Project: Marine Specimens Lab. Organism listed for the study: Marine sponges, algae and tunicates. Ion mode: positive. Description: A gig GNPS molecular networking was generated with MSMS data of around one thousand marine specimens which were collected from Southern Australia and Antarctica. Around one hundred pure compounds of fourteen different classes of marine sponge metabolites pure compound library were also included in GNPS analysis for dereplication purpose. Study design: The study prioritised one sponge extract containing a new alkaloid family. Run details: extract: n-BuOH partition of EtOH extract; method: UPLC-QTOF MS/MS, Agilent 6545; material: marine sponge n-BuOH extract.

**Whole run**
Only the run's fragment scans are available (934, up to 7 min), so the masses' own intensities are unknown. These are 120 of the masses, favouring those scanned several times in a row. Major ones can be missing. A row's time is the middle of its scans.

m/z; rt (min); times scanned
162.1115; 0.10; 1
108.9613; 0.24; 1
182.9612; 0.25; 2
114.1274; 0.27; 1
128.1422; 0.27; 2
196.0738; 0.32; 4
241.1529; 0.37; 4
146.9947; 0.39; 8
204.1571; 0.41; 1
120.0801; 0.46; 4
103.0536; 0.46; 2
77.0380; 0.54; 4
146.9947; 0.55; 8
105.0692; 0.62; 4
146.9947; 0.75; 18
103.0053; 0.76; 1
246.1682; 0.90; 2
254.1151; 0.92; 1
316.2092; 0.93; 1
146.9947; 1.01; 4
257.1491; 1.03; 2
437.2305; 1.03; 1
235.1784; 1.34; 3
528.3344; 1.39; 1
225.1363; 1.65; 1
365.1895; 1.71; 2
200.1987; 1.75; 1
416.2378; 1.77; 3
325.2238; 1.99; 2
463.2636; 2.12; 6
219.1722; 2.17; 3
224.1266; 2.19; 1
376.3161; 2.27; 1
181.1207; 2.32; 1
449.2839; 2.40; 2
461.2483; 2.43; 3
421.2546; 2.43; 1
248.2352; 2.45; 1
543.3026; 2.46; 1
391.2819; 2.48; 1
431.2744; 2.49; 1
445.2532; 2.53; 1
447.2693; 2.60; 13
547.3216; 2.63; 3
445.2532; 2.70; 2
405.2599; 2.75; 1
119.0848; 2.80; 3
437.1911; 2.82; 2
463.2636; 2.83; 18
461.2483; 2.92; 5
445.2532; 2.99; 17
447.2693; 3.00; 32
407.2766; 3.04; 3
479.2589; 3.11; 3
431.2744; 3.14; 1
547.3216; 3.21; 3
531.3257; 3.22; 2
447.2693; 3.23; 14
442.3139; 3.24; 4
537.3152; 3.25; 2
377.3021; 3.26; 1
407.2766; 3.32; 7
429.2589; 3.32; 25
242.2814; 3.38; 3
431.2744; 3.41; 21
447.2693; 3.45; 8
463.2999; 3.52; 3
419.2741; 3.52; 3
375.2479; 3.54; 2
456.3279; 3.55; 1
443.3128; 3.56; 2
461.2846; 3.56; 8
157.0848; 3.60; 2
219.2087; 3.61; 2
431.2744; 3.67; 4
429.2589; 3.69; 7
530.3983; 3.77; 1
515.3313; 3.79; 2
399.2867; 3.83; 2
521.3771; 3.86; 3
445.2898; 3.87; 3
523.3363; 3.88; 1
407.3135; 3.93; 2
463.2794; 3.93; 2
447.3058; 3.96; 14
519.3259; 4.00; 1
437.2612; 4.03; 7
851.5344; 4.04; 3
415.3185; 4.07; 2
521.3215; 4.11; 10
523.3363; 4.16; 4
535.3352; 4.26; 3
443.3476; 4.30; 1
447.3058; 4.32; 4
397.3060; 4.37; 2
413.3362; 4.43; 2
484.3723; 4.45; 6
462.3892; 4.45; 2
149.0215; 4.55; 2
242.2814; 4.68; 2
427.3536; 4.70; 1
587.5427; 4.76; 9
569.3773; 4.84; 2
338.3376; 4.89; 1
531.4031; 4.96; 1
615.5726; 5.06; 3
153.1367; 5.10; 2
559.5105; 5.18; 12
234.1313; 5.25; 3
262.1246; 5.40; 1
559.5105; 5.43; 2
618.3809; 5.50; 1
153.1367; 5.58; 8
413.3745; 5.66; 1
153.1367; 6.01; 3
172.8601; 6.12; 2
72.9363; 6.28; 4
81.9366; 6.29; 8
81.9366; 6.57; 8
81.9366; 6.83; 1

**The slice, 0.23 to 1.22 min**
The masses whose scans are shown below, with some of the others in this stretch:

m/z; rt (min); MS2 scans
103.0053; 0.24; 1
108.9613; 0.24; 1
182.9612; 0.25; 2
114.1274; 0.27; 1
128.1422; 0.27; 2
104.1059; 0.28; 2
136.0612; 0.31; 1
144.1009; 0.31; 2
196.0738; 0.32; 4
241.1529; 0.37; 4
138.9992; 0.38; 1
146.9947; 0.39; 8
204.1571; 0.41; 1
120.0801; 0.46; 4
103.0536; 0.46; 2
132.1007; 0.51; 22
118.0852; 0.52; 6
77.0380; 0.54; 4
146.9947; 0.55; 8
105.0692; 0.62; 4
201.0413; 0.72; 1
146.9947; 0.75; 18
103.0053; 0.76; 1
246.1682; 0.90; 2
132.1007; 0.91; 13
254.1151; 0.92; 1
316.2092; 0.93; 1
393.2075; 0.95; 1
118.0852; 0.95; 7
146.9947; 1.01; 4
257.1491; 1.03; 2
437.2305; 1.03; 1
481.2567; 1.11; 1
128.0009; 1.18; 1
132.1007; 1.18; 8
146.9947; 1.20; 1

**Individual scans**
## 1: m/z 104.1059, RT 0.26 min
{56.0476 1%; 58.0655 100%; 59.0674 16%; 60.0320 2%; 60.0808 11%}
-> Composition C5H14NO+; not identified further. Likely class: Organonitrogen compounds.
Fragment ions: 60.0808: C3H10N+ loss of C2H4O; 58.0655: C3H8N+ loss of C2H6O

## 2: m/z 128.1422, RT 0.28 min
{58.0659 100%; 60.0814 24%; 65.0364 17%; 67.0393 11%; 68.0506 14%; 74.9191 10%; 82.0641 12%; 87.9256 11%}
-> Ion C8H18N+, likely [M+H]+ of C8H17N; structure open.
Fragment ions: 60.0814: C3H10N+ loss of C5H8; 58.0659: C3H8N+ loss of C5H10

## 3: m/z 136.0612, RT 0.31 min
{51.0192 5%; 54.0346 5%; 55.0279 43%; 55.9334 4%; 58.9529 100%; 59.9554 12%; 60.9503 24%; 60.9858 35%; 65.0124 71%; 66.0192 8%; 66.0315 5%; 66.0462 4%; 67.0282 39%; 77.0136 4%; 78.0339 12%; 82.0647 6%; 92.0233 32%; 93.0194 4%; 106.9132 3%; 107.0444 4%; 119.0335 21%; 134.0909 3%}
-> Composition C5H6N5+; not identified further.

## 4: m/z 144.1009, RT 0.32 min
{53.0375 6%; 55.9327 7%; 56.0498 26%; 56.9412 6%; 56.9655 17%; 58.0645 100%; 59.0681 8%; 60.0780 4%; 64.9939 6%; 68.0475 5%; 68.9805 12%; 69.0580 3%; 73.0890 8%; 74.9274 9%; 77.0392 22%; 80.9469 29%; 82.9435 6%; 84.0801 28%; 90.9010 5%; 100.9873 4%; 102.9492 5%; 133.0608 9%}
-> Composition C7H14NO2+; not identified further.
Fragment ions: 84.0801: C5H10N+ loss of C2H4O2; 77.0392: C6H5+; 58.0645: C3H8N+ loss of C4H6O2; 56.0498: C3H6N+ loss of C4H8O2; 53.0375: C4H5+ loss of C3H9NO2

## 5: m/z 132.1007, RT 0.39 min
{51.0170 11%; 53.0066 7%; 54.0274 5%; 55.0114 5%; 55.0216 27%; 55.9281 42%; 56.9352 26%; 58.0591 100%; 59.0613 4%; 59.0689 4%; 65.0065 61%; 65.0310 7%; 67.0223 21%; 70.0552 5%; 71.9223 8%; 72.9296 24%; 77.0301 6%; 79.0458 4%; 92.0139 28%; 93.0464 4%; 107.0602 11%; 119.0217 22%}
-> Tentative composition C6H14NO2+. A better scan would help confirm this. Some main peaks are unassigned, so the spectrum may be mixed.

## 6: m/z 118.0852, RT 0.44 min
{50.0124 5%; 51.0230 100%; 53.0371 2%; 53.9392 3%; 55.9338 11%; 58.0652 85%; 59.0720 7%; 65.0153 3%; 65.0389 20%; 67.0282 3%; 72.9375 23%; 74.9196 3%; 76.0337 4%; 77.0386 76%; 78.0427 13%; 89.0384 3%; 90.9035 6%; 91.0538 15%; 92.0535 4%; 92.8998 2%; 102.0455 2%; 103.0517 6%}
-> Composition C5H12NO2+; not identified further.
Fragment ions: 65.0389: C5H5+ loss of 2 H2O + NH3; 58.0652: C3H8N+ loss of C2H4O2; 51.0230: C4H3+

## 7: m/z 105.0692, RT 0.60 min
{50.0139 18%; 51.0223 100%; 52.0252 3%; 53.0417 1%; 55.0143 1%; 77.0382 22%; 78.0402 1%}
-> Composition C8H9+; not identified further.
Fragment ions: 77.0382: C6H5+ loss of C2H4; 51.0223: C4H3+ loss of C4H6

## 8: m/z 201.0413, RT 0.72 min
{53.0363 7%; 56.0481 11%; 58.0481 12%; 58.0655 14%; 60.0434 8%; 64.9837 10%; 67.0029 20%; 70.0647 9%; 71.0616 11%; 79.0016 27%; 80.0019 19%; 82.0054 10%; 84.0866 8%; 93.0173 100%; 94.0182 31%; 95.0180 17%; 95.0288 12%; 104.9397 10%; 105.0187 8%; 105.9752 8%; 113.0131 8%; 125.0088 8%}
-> Low-mass fragments fit 70.0647 C4H8N+, 60.0434 C2H6NO+, 58.0655 C3H8N+, 56.0481 C3H6N+.

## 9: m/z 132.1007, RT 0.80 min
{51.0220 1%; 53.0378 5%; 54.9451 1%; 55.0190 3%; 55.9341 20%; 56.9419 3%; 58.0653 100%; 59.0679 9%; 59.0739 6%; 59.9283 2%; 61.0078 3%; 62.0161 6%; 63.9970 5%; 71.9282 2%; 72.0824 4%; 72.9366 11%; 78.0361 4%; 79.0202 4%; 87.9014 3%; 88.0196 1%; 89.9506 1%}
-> Ion C6H14NO2+, likely [M+H]+ of C6H13NO2; structure open.
Fragment ions: 58.0653: C3H8N+ loss of C3H6O2; 53.0378: C4H5+

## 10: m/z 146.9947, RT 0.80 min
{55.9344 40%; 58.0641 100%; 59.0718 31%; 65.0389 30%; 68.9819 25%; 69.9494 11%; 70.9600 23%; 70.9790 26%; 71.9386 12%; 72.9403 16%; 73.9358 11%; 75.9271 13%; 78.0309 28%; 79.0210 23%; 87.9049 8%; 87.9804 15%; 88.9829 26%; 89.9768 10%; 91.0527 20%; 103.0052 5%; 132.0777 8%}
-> Reads as inorganic or metal-containing ion. A better scan would help confirm this.

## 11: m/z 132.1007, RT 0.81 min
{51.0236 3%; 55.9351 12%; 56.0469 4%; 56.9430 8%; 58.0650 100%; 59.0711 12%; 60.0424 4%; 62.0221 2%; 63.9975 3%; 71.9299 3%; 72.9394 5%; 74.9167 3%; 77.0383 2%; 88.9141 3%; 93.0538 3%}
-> Ion C6H14NO2+, likely [M+H]+ of C6H13NO2; structure open.
Fragment ions: 58.0650: C3H8N+ loss of C3H6O2

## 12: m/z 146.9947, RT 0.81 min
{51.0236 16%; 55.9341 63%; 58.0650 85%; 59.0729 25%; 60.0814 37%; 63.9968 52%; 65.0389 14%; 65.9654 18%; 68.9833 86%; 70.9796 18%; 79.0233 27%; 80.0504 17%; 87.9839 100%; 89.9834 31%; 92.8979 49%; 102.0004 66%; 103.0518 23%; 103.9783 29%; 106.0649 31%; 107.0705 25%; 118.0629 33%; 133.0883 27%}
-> Reads as inorganic or metal-containing ion. A better scan would help confirm this.

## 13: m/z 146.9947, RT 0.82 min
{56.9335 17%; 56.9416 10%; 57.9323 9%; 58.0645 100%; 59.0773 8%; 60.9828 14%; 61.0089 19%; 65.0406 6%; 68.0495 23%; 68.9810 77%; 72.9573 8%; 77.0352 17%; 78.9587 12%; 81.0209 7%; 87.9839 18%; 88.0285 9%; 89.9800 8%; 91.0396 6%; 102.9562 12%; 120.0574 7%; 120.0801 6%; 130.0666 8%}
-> Reads as inorganic or metal-containing ion. A better scan would help confirm this.

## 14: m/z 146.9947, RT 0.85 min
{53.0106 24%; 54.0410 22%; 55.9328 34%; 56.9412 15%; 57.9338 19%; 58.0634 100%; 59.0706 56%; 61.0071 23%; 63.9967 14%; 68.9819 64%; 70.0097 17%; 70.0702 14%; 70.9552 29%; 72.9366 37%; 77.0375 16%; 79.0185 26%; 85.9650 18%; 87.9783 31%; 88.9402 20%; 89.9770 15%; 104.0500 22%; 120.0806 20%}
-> Reads as inorganic or metal-containing ion. A better scan would help confirm this.

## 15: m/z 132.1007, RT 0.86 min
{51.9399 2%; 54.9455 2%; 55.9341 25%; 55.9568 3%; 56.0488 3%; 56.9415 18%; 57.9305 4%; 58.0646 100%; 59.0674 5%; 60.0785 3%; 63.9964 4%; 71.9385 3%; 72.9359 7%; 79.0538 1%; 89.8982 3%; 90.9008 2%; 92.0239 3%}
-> Ion C6H14NO2+, likely [M+H]+ of C6H13NO2; structure open.
Fragment ions: 58.0646: C3H8N+ loss of C3H6O2

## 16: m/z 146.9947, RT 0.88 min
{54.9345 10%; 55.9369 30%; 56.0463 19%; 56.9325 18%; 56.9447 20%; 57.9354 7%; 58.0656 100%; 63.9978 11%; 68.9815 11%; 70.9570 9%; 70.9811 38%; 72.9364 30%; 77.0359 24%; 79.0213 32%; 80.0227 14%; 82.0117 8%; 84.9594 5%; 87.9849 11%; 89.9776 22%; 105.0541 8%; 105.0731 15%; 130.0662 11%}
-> Reads as inorganic or metal-containing ion. A better scan would help confirm this.

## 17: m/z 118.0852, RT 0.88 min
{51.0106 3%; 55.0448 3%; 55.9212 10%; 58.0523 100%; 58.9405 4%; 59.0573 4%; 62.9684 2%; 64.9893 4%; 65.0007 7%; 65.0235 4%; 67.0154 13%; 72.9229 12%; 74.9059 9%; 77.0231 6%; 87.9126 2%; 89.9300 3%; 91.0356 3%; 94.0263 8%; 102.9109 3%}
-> Composition C5H12NO2+; not identified further. Some main peaks are unassigned, so the spectrum may be mixed.

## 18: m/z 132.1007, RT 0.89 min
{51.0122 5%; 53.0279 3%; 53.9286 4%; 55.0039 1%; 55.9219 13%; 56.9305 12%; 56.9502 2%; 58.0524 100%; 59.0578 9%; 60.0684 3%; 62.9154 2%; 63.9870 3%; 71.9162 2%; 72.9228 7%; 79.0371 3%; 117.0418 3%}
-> Composition C6H14NO2+; not identified further. A better scan would help confirm this. Some main peaks are unassigned, so the spectrum may be mixed.

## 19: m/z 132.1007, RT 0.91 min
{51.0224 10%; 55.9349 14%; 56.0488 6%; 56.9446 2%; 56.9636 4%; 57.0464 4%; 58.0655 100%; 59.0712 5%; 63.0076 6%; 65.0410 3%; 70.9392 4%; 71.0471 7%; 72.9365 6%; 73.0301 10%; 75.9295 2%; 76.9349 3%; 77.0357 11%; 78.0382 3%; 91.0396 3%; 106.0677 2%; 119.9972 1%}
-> Composition C6H14NO2+; not identified further. A better scan would help confirm this.
Fragment ions: 58.0655: C3H8N+ loss of C3H6O2; 56.0488: C3H6N+ loss of C3H8O2; 51.0224: C4H3+

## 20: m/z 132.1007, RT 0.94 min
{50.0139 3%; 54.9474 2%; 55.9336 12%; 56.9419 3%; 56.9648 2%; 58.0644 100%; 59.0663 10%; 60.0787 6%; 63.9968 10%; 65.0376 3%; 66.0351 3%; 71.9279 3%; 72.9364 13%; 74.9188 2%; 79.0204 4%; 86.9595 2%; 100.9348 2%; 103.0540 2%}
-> Ion C6H14NO2+, likely [M+H]+ of C6H13NO2; structure open. Likely class: Carboxylic acids and derivatives.
Fragment ions: 58.0644: C3H8N+ loss of C3H6O2

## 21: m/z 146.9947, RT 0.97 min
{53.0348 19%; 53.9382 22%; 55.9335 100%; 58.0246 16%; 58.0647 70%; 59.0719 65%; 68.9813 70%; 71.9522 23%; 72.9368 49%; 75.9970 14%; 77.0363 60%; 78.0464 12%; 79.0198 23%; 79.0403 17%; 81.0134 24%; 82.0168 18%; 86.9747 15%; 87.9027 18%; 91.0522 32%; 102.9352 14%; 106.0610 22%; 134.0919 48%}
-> Reads as inorganic or metal-containing ion. A better scan would help confirm this.

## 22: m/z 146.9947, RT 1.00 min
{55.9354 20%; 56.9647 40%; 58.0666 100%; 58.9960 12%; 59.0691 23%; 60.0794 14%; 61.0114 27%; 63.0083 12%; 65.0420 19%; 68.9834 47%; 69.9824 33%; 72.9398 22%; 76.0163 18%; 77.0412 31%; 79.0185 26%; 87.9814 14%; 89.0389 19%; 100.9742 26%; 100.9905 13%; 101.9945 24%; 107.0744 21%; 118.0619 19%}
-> Reads as inorganic or metal-containing ion. A better scan would help confirm this.

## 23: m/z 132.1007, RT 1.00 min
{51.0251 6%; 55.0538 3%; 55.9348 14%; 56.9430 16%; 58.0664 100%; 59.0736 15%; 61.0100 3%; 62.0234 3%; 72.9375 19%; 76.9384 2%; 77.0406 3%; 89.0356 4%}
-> Ion C6H14NO2+, likely [M+H]+ of C6H13NO2; structure open.
Fragment ions: 58.0664: C3H8N+ loss of C3H6O2

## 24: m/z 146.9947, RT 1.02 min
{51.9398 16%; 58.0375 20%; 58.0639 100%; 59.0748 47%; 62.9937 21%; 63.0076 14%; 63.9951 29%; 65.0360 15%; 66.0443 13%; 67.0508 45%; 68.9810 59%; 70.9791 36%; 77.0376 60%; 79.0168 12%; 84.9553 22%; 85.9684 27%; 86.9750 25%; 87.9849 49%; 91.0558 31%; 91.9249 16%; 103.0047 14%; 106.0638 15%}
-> Reads as inorganic or metal-containing ion. A better scan would help confirm this.

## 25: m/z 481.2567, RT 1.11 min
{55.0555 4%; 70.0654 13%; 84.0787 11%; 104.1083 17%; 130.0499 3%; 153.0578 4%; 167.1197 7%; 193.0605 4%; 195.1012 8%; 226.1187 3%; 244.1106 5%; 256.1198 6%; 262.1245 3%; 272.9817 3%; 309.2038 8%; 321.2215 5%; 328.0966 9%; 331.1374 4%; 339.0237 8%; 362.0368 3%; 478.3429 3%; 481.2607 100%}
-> Low-mass fragments fit 130.0499 C5H8NO3+, 104.1083 C5H14NO+, 70.0654 C4H8N+, 55.0555 C4H7+. Possible markers: 104.1083 (choline), 70.0654 (proline immonium).

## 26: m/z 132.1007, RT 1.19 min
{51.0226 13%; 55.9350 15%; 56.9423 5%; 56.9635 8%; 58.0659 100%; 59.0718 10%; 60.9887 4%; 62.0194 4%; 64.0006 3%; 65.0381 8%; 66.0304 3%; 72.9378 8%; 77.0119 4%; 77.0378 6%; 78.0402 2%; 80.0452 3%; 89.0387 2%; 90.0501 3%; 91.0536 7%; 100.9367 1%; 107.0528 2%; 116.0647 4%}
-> Composition C6H14NO2+; not identified further.
Fragment ions: 65.0381: C5H5+; 58.0659: C3H8N+ loss of C3H6O2; 51.0226: C4H3+

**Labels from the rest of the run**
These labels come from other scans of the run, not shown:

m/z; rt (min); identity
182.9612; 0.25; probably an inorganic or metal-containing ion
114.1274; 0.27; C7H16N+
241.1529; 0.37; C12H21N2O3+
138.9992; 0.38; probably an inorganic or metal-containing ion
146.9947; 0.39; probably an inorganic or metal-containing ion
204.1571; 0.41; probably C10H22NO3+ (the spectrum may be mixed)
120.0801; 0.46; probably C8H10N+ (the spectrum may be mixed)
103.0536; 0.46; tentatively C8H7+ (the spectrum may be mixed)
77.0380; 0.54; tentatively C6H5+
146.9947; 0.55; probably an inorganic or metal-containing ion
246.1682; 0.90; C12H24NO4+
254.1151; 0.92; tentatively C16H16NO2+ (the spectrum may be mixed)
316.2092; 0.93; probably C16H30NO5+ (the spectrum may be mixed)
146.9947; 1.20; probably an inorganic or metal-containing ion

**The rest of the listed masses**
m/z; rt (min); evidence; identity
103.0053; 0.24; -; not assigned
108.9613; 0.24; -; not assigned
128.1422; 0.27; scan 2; probably C8H17N [M+H]+
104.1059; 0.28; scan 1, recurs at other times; C5H14NO+ (perhaps background, or a peak's tail)
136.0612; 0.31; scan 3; probably C5H6N5+
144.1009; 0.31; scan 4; C7H14NO2+
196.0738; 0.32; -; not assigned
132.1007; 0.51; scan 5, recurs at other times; tentatively C6H14NO2+ (the spectrum may be mixed) (perhaps background, or a peak's tail)
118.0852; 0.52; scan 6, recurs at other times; C5H12NO2+ (perhaps background, or a peak's tail)
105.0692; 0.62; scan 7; C8H9+
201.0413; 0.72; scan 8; not assigned
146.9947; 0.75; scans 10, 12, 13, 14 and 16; probably an inorganic or metal-containing ion
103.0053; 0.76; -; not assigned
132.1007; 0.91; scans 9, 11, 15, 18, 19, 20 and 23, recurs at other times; probably C6H13NO2 [M+H]+ (perhaps background, or a peak's tail)
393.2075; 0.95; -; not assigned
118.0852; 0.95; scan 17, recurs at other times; probably C5H12NO2+ (the spectrum may be mixed) (perhaps background, or a peak's tail)
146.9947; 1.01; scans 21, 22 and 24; probably an inorganic or metal-containing ion
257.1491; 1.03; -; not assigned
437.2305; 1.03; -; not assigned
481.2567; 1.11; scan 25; not assigned
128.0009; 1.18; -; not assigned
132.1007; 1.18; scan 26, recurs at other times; C6H14NO2+ (perhaps background, or a peak's tail)